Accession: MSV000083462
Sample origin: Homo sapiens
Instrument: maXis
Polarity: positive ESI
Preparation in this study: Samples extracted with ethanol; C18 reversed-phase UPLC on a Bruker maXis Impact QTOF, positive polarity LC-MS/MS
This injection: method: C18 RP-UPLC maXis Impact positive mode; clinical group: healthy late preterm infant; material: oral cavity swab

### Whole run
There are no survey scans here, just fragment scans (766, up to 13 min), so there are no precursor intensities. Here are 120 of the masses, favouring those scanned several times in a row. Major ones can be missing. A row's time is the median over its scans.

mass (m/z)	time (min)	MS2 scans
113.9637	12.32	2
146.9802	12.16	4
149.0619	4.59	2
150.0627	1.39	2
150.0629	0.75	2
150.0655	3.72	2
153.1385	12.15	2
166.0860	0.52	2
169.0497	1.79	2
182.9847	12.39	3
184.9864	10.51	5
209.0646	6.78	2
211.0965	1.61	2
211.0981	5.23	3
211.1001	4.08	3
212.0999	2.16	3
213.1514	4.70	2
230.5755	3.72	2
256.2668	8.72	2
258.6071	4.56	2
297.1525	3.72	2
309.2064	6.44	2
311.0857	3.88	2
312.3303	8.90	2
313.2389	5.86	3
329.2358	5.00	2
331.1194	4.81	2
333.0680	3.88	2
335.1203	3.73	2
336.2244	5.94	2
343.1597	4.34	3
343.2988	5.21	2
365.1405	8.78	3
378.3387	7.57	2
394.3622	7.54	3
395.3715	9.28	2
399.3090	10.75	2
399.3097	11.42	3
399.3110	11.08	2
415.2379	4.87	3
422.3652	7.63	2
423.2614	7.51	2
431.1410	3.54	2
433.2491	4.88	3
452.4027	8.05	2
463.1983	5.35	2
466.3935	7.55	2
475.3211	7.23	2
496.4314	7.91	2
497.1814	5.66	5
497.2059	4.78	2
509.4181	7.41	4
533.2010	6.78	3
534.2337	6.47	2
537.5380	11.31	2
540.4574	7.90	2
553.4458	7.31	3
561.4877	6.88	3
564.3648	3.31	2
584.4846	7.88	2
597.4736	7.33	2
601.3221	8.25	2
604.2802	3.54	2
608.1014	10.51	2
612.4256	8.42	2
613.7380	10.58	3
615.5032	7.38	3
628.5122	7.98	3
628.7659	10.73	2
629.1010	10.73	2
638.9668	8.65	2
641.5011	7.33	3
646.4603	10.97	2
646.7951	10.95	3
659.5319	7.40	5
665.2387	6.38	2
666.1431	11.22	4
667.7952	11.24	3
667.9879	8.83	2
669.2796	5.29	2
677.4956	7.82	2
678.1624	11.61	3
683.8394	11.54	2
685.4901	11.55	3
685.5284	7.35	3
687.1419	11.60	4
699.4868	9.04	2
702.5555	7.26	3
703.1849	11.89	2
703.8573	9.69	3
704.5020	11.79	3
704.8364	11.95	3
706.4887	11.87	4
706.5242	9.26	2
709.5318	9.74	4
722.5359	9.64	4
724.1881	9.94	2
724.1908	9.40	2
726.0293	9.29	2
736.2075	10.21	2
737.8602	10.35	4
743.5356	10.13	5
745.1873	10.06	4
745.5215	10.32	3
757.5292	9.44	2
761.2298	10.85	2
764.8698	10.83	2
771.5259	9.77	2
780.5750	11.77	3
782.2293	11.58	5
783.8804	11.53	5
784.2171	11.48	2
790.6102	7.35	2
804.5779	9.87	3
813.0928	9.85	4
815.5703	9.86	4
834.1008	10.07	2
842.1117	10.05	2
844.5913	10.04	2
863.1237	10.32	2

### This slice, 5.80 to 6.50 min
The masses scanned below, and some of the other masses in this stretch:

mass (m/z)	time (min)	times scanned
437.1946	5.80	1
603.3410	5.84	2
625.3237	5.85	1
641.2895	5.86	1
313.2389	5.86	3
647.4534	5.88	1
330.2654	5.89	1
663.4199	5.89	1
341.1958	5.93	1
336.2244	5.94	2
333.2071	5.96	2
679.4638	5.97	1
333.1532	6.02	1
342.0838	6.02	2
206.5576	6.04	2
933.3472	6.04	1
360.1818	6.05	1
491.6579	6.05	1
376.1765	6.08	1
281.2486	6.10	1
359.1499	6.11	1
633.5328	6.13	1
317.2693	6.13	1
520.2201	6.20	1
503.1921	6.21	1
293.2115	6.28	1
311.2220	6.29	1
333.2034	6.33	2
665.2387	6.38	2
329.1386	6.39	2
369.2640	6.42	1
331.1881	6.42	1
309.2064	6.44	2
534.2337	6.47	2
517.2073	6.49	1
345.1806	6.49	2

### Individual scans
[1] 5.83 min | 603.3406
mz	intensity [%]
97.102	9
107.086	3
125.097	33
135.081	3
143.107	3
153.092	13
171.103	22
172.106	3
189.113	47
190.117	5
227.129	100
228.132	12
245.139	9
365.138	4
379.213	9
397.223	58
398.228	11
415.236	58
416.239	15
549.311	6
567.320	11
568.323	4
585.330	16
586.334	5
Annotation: Tentative composition C30H51O12+.
Peaks:
585.330 C30H49O11+ (loss of H2O)
567.320 C30H47O10+ (loss of 2 H2O)
549.311 C30H45O9+ (loss of 3 H2O)
415.236 C21H35O8+
397.223 C21H33O7+
379.213 C21H31O6+
245.139 C12H21O5+
227.129 C12H19O4+
189.113 C9H17O4+
171.103 C9H15O3+
153.092 C9H13O2+
125.097 C8H13O+
97.102 C7H13+

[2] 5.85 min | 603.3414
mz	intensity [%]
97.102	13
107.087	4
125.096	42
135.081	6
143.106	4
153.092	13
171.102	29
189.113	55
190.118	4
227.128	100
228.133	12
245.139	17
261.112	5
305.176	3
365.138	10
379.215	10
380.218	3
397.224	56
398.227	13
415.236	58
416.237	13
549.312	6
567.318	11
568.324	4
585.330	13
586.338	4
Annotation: Tentative composition C30H51O12+.
Peaks:
585.330 C30H49O11+ (loss of H2O)
567.318 C30H47O10+ (loss of 2 H2O)
549.312 C30H45O9+ (loss of 3 H2O)
415.236 C21H35O8+
397.224 C21H33O7+
379.215 C21H31O6+
261.112 C15H17O4+
245.139 C12H21O5+
227.128 C12H19O4+
189.113 C9H17O4+
171.102 C9H15O3+
153.092 C9H13O2+
143.106 C8H15O2+
135.081 C9H11O+
125.096 C8H13O+
107.087 C8H11+
97.102 C7H13+

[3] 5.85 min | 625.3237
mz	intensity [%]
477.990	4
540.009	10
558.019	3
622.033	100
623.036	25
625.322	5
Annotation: Tentative composition C30H50NaO12+. A better scan would help confirm this. Much of the strong signal is not assigned to this ion.

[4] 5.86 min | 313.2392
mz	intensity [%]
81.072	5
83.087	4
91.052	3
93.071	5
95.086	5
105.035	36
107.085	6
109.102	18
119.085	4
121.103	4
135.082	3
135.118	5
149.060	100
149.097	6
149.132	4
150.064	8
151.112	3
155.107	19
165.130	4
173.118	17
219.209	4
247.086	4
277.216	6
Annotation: Likely formula C18H32O4 ([M+H]+, ion C18H33O4+). (p = 0.71).
Peaks:
277.216 C18H29O2+ (loss of 2 H2O)
173.118 C9H17O3+
165.130 C11H17O+
155.107 C9H15O2+
149.097 C10H13O+
149.060 C9H9O2+
135.118 C10H15+
121.103 C9H13+
109.102 C8H13+
107.085 C8H11+
105.035 C7H5O+
95.086 C7H11+
93.071 C7H9+
83.087 C6H11+

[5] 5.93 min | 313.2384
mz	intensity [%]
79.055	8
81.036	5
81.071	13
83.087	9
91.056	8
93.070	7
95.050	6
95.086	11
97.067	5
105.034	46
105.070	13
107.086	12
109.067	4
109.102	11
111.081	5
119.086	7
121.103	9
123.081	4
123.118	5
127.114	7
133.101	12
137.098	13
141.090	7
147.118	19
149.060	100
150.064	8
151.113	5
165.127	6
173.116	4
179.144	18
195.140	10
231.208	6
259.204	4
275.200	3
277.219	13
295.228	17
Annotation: The ion is C18H33O4+. A better scan would help confirm this. (p = 0.96).
Peaks:
295.228 C18H31O3+ (loss of H2O)
277.219 C18H29O2+ (loss of 2 H2O)
195.140 C12H19O2+
179.144 C12H19O+
165.127 C11H17O+
151.113 C10H15O+
149.060 C9H9O2+
147.118 C11H15+
141.090 C8H13O2+
137.098 C9H13O+
133.101 C10H13+
127.114 C8H15O+
123.118 C9H15+
123.081 C8H11O+
121.103 C9H13+
119.086 C9H11+
111.081 C7H11O+
109.102 C8H13+
109.067 C7H9O+
107.086 C8H11+
105.070 C8H9+
105.034 C7H5O+
97.067 C6H9O+
95.086 C7H11+
95.050 C6H7O+
93.070 C7H9+
91.056 C7H7+
83.087 C6H11+
81.071 C6H9+
79.055 C6H7+

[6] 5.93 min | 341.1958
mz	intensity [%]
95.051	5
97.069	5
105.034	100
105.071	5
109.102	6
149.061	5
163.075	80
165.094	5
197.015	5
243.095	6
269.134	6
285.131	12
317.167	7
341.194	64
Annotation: Precursor loses C4H8 to 285.131. Formula candidates: C18H29O6+, score 0.72. Assuming C18H29O6+: fragment formulas: 285.131 C14H21O6+, 163.075 C10H11O2+, 149.061 C9H9O2+, 109.102 C8H13+, 105.071 C8H9+, 105.034 C7H5O+, 95.051 C6H7O+. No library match.

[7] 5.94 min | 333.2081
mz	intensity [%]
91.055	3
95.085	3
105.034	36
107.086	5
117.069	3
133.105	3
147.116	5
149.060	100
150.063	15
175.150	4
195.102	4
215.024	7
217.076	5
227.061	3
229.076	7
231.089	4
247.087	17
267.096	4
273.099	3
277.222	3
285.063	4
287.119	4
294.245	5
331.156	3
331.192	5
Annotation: The ion is C18H30NaO4+. Another ion of the same compound would help confirm this. (p = 0.92).
Peaks:
149.060 C9H9O2+
107.086 C8H11+
105.034 C7H5O+

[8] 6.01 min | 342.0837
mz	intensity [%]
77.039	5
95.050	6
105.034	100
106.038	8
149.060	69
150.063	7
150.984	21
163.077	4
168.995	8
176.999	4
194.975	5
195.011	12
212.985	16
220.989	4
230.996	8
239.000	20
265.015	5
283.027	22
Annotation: Likely calcium adduct ion: CaC17H19N2OCl+. (p = 0.55)

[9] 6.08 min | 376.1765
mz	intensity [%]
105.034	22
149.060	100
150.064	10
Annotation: Best structure, with high confidence: Triethylene glycol dibenzoate, O=C(OCCOCCOCCOC(=O)c1ccccc1)c1ccccc1 (C20H22O6, [M+NH4]+). (p = 0.97). Class: Benzene and substituted derivatives.
Peaks:
149.060 C9H9O2+ (piece *CCOC(=O)c1ccccc1)
105.034 C7H5O+ benzoyl
Structure candidates for C20H22O6 [M+NH4]+, most likely first:
0.97 Triethylene glycol dibenzoate, O=C(OCCOCCOCCOC(=O)c1ccccc1)c1ccccc1
0.03 other

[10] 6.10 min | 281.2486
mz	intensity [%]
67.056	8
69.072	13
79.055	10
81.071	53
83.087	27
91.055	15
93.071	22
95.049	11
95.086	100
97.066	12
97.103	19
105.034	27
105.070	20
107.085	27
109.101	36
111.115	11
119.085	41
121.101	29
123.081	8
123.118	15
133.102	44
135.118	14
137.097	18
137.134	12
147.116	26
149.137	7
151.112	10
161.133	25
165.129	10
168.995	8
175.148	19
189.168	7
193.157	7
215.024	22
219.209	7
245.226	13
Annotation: The ion is C18H33O2+. (p = 1.00). Class: Fatty Acyls.
Peaks:
245.226 C18H29+ (loss of 2 H2O)
219.209 C16H27+ (loss of C2H6O2)
193.157 C13H21O+ (loss of C5H12O)
165.129 C11H17O+
151.112 C10H15O+
147.116 C11H15+
137.134 C10H17+
137.097 C9H13O+
135.118 C10H15+
133.102 C10H13+
123.118 C9H15+
123.081 C8H11O+
121.101 C9H13+
119.085 C9H11+
109.101 C8H13+
107.085 C8H11+
105.070 C8H9+
97.103 C7H13+
97.066 C6H9O+
95.086 C7H11+
95.049 C6H7O+
93.071 C7H9+
91.055 C7H7+
83.087 C6H11+
81.071 C6H9+
79.055 C6H7+
67.056 C5H7+

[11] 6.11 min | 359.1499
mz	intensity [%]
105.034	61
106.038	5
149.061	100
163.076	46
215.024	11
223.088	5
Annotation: Comes out with scan 9, and together they fit one molecule, C20H22O6, as [M+NH4]+ there and [M+H]+ here. Likely Triethylene glycol dibenzoate, O=C(OCCOCCOCCOC(=O)c1ccccc1)c1ccccc1 (C20H22O6, [M+H]+). (p = 0.85).
Peaks:
163.076 C10H11O2+
149.061 C9H9O2+ (piece *CCOC(=O)c1ccccc1)
105.034 C7H5O+ benzoyl
Structure candidates for C20H22O6 [M+H]+, most likely first:
0.85 Triethylene glycol dibenzoate, O=C(OCCOCCOCCOC(=O)c1ccccc1)c1ccccc1
0.15 other

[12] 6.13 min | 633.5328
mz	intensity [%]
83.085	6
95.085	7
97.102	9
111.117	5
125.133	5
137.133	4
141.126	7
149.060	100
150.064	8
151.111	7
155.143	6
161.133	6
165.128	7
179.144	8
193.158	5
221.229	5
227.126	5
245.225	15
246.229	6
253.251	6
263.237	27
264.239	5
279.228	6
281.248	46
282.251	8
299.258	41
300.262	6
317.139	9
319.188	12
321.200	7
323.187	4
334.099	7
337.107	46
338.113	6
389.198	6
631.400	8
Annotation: The ion is C36H73O8+. (p = 0.99). Class: Fatty Acyls.
Peaks:
299.258 C18H35O3+
281.248 C18H33O2+
263.237 C18H31O+
253.251 C17H33O+
245.225 C18H29+
227.126 C12H19O4+
221.229 C16H29+
193.158 C13H21O+
179.144 C12H19O+
165.128 C11H17O+
161.133 C12H17+
155.143 C10H19O+
151.111 C10H15O+
149.060 C9H9O2+
141.126 C9H17O+
137.133 C10H17+
125.133 C9H17+
111.117 C8H15+
97.102 C7H13+
95.085 C7H11+
83.085 C6H11+

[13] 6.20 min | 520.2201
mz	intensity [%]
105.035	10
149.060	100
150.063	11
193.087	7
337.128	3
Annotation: Likely formula C26H30O10 ([M+NH4]+, ion C26H34NO10+). (p = 0.97). Class: Benzene and substituted derivatives.
Peaks:
193.087 C11H13O3+
149.060 C9H9O2+
105.035 C7H5O+
Structure candidates for C26H30O10 [M+NH4]+, most likely first:
0.23 O=C(CCC(=O)OCCOCCOC(=O)c1ccccc1)OCCOCCOC(=O)c1ccccc1 (in silico)
0.77 other

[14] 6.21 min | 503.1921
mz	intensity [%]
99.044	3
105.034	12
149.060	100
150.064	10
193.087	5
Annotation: Elutes with scan 13, and the two masses fit one molecule, C26H30O10, as [M+NH4]+ there and [M+H]+ here. So this ion is probably C26H31O10+.
Peaks:
193.087 C11H13O3+
149.060 C9H9O2+
105.034 C7H5O+

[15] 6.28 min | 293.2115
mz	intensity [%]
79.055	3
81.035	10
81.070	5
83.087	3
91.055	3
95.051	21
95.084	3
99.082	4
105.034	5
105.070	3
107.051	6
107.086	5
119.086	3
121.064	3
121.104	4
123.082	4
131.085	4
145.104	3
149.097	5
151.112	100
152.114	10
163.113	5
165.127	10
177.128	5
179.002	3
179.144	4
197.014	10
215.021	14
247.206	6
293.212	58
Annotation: The ion is C18H29O3+. (p = 1.00).
Peaks:
293.212 C18H29O3+ precursor
247.206 C17H27O+ (loss of CH2O2)
177.128 C12H17O+
165.127 C11H17O+
163.113 C11H15O+
151.112 C10H15O+
149.097 C10H13O+
131.085 C10H11+
107.086 C8H11+
107.051 C7H7O+
105.034 C7H5O+
95.051 C6H7O+
81.070 C6H9+
81.035 C5H5O+

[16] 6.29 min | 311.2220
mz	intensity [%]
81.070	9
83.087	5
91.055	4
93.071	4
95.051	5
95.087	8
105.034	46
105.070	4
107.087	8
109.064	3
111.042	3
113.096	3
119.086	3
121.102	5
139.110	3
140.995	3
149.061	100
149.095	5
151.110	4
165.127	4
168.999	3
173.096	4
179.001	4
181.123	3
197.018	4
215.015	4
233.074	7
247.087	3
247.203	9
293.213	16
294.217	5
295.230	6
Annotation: The ion is C18H31O4+. (p = 0.90).
Peaks:
293.213 C18H29O3+ (loss of H2O)
247.203 C17H27O+ (loss of CH2O2 + H2O)
149.095 C10H13O+
149.061 C9H9O2+
121.102 C9H13+
107.087 C8H11+
105.034 C7H5O+
95.087 C7H11+
95.051 C6H7O+
93.071 C7H9+
83.087 C6H11+
81.070 C6H9+

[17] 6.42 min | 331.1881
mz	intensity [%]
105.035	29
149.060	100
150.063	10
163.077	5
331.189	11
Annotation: Tentatively 2-(2-heptoxyethoxy)ethyl benzoate, CCCCCCCOCCOCCOC(=O)c1ccccc1 (C18H28O4, [M+Na]+). (p = 0.58).
Peaks:
331.189 C18H28NaO4+ precursor
163.077 C10H11O2+
149.060 C9H9O2+
105.035 C7H5O+
Structure candidates for C18H28O4 [M+Na]+, most likely first:
0.58 2-(2-heptoxyethoxy)ethyl benzoate, CCCCCCCOCCOCCOC(=O)c1ccccc1
0.42 other

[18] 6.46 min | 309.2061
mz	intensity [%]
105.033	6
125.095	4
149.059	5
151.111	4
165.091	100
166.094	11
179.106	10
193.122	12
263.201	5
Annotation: Appears at about the same time as scan 17, and together they fit one molecule, C18H28O4, as [M+Na]+ there and [M+H]+ here. That would make the ion C18H29O4+.
Peaks:
263.201 C17H27O2+ (loss of CH2O2)
193.122 C12H17O2+
179.106 C11H15O2+
165.091 C10H13O2+
149.059 C9H9O2+
105.033 C7H5O+

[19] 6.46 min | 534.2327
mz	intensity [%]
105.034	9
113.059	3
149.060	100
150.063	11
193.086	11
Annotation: Likely formula C27H32O10 ([M+NH4]+, ion C27H36NO10+). (p = 0.94). Class: Benzene and substituted derivatives.
Peaks:
193.086 C11H13O3+
149.060 C9H9O2+
105.034 C7H5O+
Structure candidates for C27H32O10 [M+NH4]+, most likely first:
0.17 O=C(CCCC(=O)OCCOCCOC(=O)c1ccccc1)OCCOCCOC(=O)c1ccccc1 (in silico)
0.03 CC(CC(=O)OCCOCCOC(=O)c1ccccc1)C(=O)OCCOCCOC(=O)c1ccccc1 (in silico)
0.80 other

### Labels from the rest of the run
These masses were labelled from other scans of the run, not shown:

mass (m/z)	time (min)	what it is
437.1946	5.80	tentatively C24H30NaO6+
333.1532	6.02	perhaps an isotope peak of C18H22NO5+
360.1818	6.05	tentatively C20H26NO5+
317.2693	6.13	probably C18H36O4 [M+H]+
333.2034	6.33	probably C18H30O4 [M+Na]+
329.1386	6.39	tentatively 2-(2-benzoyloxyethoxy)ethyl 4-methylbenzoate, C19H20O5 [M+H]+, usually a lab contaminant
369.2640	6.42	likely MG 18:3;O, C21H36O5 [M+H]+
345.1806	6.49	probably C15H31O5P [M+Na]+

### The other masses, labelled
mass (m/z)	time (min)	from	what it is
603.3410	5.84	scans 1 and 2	tentatively C30H51O12+
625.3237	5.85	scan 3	tentatively C30H50NaO12+ (the spectrum may be mixed)
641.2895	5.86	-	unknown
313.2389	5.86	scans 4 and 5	probably C18H32O4 [M+H]+
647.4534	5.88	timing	probably [2M+Na]+ of the molecule that gives 313.2389 (C18H32O4)
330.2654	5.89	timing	probably [M+NH4]+ of the molecule that gives 313.2389 (C18H32O4)
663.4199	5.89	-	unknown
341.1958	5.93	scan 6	unknown
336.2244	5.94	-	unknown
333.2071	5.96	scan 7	probably C18H30NaO4+
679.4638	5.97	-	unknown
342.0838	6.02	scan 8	probably a calcium adduct ion
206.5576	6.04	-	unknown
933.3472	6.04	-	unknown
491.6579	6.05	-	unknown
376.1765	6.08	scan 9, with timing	probably [M+NH4]+ of the molecule that gives 359.1499 (likely Triethylene glycol dibenzoate), usually a lab contaminant
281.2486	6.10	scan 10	C18H33O2+
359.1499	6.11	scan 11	likely Triethylene glycol dibenzoate, C20H22O6 [M+H]+, usually a lab contaminant
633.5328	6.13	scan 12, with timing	probably [2M+H]+ of the molecule that gives 317.2693 (C18H36O4)
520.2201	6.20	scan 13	probably C26H30O10 [M+NH4]+
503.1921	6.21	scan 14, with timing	probably [M+H]+ of the molecule that gives 520.2201 (C26H30O10)
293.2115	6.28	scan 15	C18H29O3+
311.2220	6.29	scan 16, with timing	probably [M+H]+ of the molecule that gives 333.2034 (C18H30O4)
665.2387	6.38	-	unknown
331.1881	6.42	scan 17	tentatively 2-(2-heptoxyethoxy)ethyl benzoate, C18H28O4 [M+Na]+, usually a lab contaminant
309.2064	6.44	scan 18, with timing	probably [M+H]+ of the molecule that gives 331.1881 (tentatively 2-(2-heptoxyethoxy)ethyl benzoate), usually a lab contaminant
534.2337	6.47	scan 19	probably C27H32O10 [M+NH4]+
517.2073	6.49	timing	probably [M+H]+ of the molecule that gives 534.2337 (C27H32O10)

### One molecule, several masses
- At 5.86 min, 3 masses probably come from one molecule, C18H32O4: 313.2389 [M+H]+, 330.2654 [M+NH4]+ and 647.4534 [2M+Na]+.
- At 6.11 min, 2 masses probably come from one molecule, likely Triethylene glycol dibenzoate (C20H22O6), usually a lab contaminant: 359.1499 [M+H]+ and 376.1765 [M+NH4]+.
- At 6.13 min, 2 masses probably come from one molecule, C18H36O4: 317.2693 [M+H]+ and 633.5328 [2M+H]+.
- At 6.20 min, 2 masses probably come from one molecule, C26H30O10: 520.2201 [M+NH4]+ and 503.1921 [M+H]+.
- At 6.33 min, 2 masses probably come from one molecule, C18H30O4: 333.2034 [M+Na]+ and 311.2220 [M+H]+.
- At 6.42 min, 2 masses probably come from one molecule, tentatively 2-(2-heptoxyethoxy)ethyl benzoate (C18H28O4), usually a lab contaminant: 331.1881 [M+Na]+ and 309.2064 [M+H]+.
- At 6.47 min, 2 masses probably come from one molecule, C27H32O10: 534.2337 [M+NH4]+ and 517.2073 [M+H]+.